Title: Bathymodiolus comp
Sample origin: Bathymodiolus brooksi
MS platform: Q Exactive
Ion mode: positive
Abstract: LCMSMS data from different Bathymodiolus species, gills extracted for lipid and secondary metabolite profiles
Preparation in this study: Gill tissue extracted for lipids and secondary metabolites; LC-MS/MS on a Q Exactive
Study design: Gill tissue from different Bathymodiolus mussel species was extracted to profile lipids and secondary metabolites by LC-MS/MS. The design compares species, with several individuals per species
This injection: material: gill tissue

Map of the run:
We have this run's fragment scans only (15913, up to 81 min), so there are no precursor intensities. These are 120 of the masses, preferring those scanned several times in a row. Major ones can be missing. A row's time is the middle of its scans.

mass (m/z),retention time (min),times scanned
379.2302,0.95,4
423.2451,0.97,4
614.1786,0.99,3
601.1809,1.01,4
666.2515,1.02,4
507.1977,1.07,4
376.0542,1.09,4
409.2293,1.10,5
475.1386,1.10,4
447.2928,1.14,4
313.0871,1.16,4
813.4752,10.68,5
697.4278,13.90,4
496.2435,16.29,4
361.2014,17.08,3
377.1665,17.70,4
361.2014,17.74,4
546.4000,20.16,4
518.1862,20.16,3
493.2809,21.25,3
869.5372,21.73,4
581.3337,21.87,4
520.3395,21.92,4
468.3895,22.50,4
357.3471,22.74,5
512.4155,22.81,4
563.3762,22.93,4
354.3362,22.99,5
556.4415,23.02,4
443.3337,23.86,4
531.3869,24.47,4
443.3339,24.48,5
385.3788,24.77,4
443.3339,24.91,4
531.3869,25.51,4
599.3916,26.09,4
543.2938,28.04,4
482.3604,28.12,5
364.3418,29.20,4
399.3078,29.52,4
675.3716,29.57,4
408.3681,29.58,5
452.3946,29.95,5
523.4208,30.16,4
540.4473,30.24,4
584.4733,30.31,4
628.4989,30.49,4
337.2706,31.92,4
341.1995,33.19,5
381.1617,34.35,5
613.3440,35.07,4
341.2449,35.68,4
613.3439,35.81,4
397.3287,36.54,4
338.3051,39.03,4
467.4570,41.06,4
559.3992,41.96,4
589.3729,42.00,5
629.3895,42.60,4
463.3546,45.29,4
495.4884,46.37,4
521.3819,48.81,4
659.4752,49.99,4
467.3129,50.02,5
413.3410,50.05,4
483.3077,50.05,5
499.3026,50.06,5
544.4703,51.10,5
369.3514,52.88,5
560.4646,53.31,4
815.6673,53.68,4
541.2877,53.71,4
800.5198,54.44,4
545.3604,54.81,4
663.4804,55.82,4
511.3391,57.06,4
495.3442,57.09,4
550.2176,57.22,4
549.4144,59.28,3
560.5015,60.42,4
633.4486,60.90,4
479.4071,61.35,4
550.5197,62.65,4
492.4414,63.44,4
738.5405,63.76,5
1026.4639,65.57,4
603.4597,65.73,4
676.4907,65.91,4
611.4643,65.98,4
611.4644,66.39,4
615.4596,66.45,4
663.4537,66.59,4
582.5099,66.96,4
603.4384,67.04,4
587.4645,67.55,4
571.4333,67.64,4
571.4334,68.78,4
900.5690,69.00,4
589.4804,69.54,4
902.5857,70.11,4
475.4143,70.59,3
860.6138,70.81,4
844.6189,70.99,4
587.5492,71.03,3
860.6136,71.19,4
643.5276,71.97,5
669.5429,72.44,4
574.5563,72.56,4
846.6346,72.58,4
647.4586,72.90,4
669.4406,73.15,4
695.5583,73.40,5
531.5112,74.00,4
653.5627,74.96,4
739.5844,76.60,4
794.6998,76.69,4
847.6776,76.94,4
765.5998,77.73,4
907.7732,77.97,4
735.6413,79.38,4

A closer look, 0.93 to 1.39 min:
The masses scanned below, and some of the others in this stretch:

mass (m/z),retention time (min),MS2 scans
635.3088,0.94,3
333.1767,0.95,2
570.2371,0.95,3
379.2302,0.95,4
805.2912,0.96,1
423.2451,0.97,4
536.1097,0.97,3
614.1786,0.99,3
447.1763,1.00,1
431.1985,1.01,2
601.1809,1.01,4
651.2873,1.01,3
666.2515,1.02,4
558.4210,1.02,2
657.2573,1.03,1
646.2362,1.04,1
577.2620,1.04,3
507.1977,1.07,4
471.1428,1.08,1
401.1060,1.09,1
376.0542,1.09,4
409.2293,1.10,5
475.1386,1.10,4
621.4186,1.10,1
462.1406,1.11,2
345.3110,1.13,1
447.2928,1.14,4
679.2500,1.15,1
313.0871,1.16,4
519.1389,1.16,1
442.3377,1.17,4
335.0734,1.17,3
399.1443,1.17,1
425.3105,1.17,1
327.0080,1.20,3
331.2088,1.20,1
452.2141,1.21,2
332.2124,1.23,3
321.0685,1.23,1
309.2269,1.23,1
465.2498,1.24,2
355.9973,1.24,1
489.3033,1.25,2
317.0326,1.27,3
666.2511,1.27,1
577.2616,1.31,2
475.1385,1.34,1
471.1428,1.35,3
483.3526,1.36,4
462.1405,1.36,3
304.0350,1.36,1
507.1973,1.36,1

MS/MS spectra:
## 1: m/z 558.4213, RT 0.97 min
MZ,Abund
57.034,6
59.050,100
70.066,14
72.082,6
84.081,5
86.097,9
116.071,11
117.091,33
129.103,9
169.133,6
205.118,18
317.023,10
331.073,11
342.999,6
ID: Best structure, with high confidence: PPG (9), CC(O)COC(C)COC(C)COC(C)COC(C)COC(C)COC(C)COC(C)COC(C)CO (C27H56O10, [M+NH4]+). Likely class: Organooxygen compounds. This scan alone may not settle the call.
Candidates for C27H56O10 [M+NH4]+, with the chance of each: PPG (9), CC(O)COC(C)COC(C)COC(C)COC(C)COC(C)COC(C)COC(C)COC(C)CO: 0.91 | other: 0.09
Assigned peaks: 117.091 C6H13O2+ | 59.050 C3H7O+ | 57.034 C3H5O+

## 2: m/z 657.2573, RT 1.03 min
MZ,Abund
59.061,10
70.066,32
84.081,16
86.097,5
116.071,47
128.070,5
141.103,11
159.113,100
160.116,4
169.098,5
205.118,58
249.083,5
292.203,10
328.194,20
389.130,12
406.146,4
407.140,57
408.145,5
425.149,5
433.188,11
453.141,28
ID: Low-mass fragments fit 141.103 C7H13N2O+, 116.071 C5H10NO2+, 84.081 C5H10N+, 70.066 C4H8N+, 59.061 C2H7N2+.

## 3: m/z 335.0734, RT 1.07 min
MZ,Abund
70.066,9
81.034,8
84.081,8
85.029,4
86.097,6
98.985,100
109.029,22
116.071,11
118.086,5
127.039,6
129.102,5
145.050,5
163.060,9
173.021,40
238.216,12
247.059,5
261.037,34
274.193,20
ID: Ion C9H20O11P+, likely [M+H]+ of C9H19O11P; structure open.
Candidates for C9H19O11P [M+H]+, with the chance of each: Glycerylphosphoinositol, O=P(O)(OCC(O)CO)OC1C(O)C(O)C(O)C(O)C1O: 0.19 | O=P(O)(OC(CO)CO)OC1C(O)C(O)C(O)C(O)C1O (in silico): 0.03 | other: 0.78
Assigned peaks: 261.037 C6H14O9P+ (C3H6O2 lost) | 247.059 C6H16O8P+ (C3H4O3 lost) | 173.021 C3H10O6P+ (C6H10O5 lost) | 163.060 C6H11O5+ (C3H9O6P lost) | 145.050 C6H9O4+ | 127.039 C6H7O3+ | 109.029 C6H5O2+ | 98.985 H4O4P+ | 85.029 C4H5O2+ | 81.034 C5H5O+

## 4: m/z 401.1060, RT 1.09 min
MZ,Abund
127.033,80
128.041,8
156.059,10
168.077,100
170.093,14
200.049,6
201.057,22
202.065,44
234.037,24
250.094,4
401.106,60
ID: Ion C14H21N6O4S2+, likely [M+H]+ of C14H20N6O4S2; structure open. Likely class: Carboxylic acids and derivatives.
Candidates for C14H20N6O4S2 [M+H]+, with the chance of each: ovothiol A disulfide, Cn1cnc(SSc2ncn(C)c2CC(N)C(=O)O)c1CC(N)C(=O)O: 0.44 | Cn1cnc(CC(N)C(=O)O)c1SSc1c(CC(N)C(=O)O)ncn1C: 0.14 | other: 0.42
Assigned peaks: 401.106 C14H21N6O4S2+ (precursor) | 234.037 C7H12N3O2S2+ (C7H9N3O2 lost) | 202.065 C7H12N3O2S+ (C7H9N3O2S lost) | 200.049 C7H10N3O2S+ | 170.093 C7H12N3O2+ | 168.077 C7H10N3O2+ | 156.059 C6H10N3S+ | 127.033 C5H7N2S+

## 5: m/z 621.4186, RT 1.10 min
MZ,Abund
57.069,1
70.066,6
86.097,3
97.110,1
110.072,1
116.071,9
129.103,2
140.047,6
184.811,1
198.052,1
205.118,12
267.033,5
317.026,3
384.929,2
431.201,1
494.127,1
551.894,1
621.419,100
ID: Low-mass fragments fit 129.103 C6H13N2O+, 116.071 C5H10NO2+, 110.072 C5H8N3+, 86.097 C5H12N+, 70.066 C4H8N+.

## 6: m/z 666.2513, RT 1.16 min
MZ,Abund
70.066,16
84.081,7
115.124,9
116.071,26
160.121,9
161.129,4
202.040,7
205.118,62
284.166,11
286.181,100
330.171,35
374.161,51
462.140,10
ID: Low-mass fragments fit 116.071 C5H10NO2+, 115.124 C6H15N2+, 84.081 C5H10N+, 70.066 C4H8N+.

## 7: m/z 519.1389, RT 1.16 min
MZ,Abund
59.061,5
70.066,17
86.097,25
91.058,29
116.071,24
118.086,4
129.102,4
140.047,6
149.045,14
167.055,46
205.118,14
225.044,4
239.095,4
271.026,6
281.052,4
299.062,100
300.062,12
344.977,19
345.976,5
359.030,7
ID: Reads as siloxane background ion.

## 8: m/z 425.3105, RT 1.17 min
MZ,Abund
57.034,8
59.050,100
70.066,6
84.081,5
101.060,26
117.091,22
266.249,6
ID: [M+H]+ of C21H44O8, probably PPG (7), CC(O)COC(C)COC(C)COC(C)COC(C)COC(C)COC(C)CO. Likely class: Organooxygen compounds.
Candidates for C21H44O8 [M+H]+, with the chance of each: PPG (7), CC(O)COC(C)COC(C)COC(C)COC(C)COC(C)COC(C)CO: 0.71 | other: 0.29
Assigned peaks: 117.091 C6H13O2+ | 101.060 C5H9O2+ | 59.050 C3H7O+ | 57.034 C3H5O+

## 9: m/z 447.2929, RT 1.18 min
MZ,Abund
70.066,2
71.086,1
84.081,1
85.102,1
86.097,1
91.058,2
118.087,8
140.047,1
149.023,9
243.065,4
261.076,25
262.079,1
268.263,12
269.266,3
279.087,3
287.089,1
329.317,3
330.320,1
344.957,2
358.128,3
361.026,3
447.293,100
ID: Tentative composition C21H44NaO8+. This ion alone may not settle the call.

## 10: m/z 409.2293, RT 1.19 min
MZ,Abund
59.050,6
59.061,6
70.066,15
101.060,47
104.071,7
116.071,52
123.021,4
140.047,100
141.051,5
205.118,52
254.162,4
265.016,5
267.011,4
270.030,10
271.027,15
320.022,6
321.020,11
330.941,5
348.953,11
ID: Possibly a dimer of the ion at 205.118. Low-mass fragments fit 116.071 C5H10NO2+, 104.071 C4H10NO2+, 101.060 C5H9O2+, 70.066 C4H8N+.

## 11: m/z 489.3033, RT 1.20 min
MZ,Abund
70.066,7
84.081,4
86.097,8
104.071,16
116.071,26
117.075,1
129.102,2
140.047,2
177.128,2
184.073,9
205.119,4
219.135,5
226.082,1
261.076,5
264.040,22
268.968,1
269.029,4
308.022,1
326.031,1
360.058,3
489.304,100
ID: Low-mass fragments fit 129.102 C6H13N2O+, 116.071 C5H10NO2+, 104.071 C4H10NO2+, 86.097 C5H12N+, 84.081 C5H10N+, 70.066 C4H8N+.

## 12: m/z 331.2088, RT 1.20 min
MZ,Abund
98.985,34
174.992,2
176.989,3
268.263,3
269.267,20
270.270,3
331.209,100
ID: Tentatively PPG (5), CC(O)COC(C)COC(C)COC(C)COC(C)CO or a related isomer (C15H32O6, [M+Na]+). This ion alone may not settle the call.

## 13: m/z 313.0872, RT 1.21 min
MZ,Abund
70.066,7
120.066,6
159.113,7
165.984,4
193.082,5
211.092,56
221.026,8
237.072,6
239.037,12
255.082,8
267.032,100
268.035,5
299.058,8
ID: Low-mass fragments fit 120.066 C4H10NO3+, 70.066 C4H8N+.

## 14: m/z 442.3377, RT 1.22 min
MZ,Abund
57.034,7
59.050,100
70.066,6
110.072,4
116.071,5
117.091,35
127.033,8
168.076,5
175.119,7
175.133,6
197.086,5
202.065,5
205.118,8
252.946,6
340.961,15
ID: [M+NH4]+ of C21H44O8, probably PPG (7), CC(O)COC(C)COC(C)COC(C)COC(C)COC(C)COC(C)CO.
Candidates for C21H44O8 [M+NH4]+, with the chance of each: PPG (7), CC(O)COC(C)COC(C)COC(C)COC(C)COC(C)COC(C)CO: 0.73 | other: 0.27
Assigned peaks: 175.133 C9H19O3+ | 117.091 C6H13O2+ | 59.050 C3H7O+ | 57.034 C3H5O+

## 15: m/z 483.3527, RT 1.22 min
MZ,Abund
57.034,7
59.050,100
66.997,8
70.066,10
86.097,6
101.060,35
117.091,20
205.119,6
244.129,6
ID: Low-mass fragments fit 117.091 C6H13O2+, 101.060 C5H9O2+, 86.097 C5H12N+, 70.066 C4H8N+.

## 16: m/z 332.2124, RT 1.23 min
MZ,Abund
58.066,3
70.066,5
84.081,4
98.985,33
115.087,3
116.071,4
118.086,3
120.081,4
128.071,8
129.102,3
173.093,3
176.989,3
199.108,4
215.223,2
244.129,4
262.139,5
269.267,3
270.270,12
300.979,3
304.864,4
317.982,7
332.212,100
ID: Low-mass fragments fit 128.071 C6H10NO2+, 120.081 C8H10N+, 118.086 C5H12NO2+, 116.071 C5H10NO2+, 115.087 C5H11N2O+, 84.081 C5H10N+, 70.066 C4H8N+.

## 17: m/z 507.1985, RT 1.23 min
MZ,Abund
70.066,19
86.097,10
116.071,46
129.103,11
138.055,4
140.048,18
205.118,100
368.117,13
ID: Low-mass fragments fit 129.103 C6H13N2O+, 116.071 C5H10NO2+, 86.097 C5H12N+, 70.066 C4H8N+. Tentative formulas, best first: C25H27N6O6+, score 0.14.

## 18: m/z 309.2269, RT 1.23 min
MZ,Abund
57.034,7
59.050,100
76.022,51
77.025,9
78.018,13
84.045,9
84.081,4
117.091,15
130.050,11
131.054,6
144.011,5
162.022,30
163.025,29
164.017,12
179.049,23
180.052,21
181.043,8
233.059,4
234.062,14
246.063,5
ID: Ion C15H33O6+, likely [M+H]+ of C15H32O6; structure open. Much of the strong signal is not assigned to this ion.

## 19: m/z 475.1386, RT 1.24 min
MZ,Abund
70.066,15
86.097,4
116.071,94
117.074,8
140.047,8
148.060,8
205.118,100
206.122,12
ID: Low-mass fragments fit 116.071 C5H10NO2+, 70.066 C4H8N+.

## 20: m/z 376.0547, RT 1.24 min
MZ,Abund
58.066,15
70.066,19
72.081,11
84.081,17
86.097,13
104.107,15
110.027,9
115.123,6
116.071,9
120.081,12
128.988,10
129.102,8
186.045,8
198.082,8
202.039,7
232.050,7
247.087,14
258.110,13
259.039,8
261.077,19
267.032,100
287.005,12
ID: Low-mass fragments fit 129.102 C6H13N2O+, 120.081 C8H10N+, 116.071 C5H10NO2+, 115.123 C6H15N2+, 104.107 C5H14NO+, 86.097 C5H12N+, 84.081 C5H10N+, 72.081 C4H10N+, 70.066 C4H8N+.

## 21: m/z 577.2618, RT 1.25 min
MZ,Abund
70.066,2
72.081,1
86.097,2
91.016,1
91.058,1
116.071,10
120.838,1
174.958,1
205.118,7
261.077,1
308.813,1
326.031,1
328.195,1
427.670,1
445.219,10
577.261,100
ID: Low-mass fragments fit 116.071 C5H10NO2+, 86.097 C5H12N+, 72.081 C4H10N+.

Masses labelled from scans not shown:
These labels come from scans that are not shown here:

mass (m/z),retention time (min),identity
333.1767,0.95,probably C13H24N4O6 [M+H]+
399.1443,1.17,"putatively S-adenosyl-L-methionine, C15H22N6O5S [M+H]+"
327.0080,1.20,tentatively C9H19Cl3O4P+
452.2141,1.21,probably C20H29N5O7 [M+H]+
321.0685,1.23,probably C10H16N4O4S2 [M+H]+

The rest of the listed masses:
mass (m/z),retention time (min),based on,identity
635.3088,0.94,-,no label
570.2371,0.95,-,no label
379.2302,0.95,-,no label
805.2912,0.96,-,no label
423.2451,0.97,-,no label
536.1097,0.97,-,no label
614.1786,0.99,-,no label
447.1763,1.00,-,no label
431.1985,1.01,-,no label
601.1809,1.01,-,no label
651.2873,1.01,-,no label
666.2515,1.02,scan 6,no label
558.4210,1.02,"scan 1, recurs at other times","likely PPG (9), C27H56O10 [M+NH4]+, usually a lab contaminant (perhaps background, or a peak's tail)"
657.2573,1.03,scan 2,no label
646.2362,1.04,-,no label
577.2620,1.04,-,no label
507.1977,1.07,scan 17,no label
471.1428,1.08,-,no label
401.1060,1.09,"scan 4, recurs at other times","probably C14H20N6O4S2 [M+H]+ (perhaps background, or a peak's tail)"
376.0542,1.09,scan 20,no label
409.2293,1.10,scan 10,no label
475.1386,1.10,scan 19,no label
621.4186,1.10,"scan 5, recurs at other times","no label (perhaps background, or a peak's tail)"
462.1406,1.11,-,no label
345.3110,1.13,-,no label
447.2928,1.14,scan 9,tentatively C21H44NaO8+
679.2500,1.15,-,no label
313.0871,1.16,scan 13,no label
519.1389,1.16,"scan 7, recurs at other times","probably a siloxane background ion (perhaps background, or a peak's tail)"
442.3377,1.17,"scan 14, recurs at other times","likely PPG (7), C21H44O8 [M+NH4]+, usually a lab contaminant (perhaps background, or a peak's tail)"
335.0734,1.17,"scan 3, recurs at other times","probably C9H19O11P [M+H]+ (perhaps background, or a peak's tail)"
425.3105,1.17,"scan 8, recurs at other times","likely PPG (7), C21H44O8 [M+H]+, usually a lab contaminant (perhaps background, or a peak's tail)"
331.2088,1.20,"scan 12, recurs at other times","tentatively PPG (5) or an isomer, C15H32O6 [M+Na]+, usually a lab contaminant (perhaps background, or a peak's tail)"
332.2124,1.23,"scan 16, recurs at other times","no label (perhaps background, or a peak's tail)"
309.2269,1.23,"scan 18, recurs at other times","probably C15H32O6 [M+H]+ (the spectrum may be mixed) (perhaps background, or a peak's tail)"
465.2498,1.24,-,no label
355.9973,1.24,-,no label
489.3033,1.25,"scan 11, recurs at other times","no label (perhaps background, or a peak's tail)"
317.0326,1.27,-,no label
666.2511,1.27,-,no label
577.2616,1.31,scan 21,no label
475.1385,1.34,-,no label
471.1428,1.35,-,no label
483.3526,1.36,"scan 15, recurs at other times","no label (perhaps background, or a peak's tail)"
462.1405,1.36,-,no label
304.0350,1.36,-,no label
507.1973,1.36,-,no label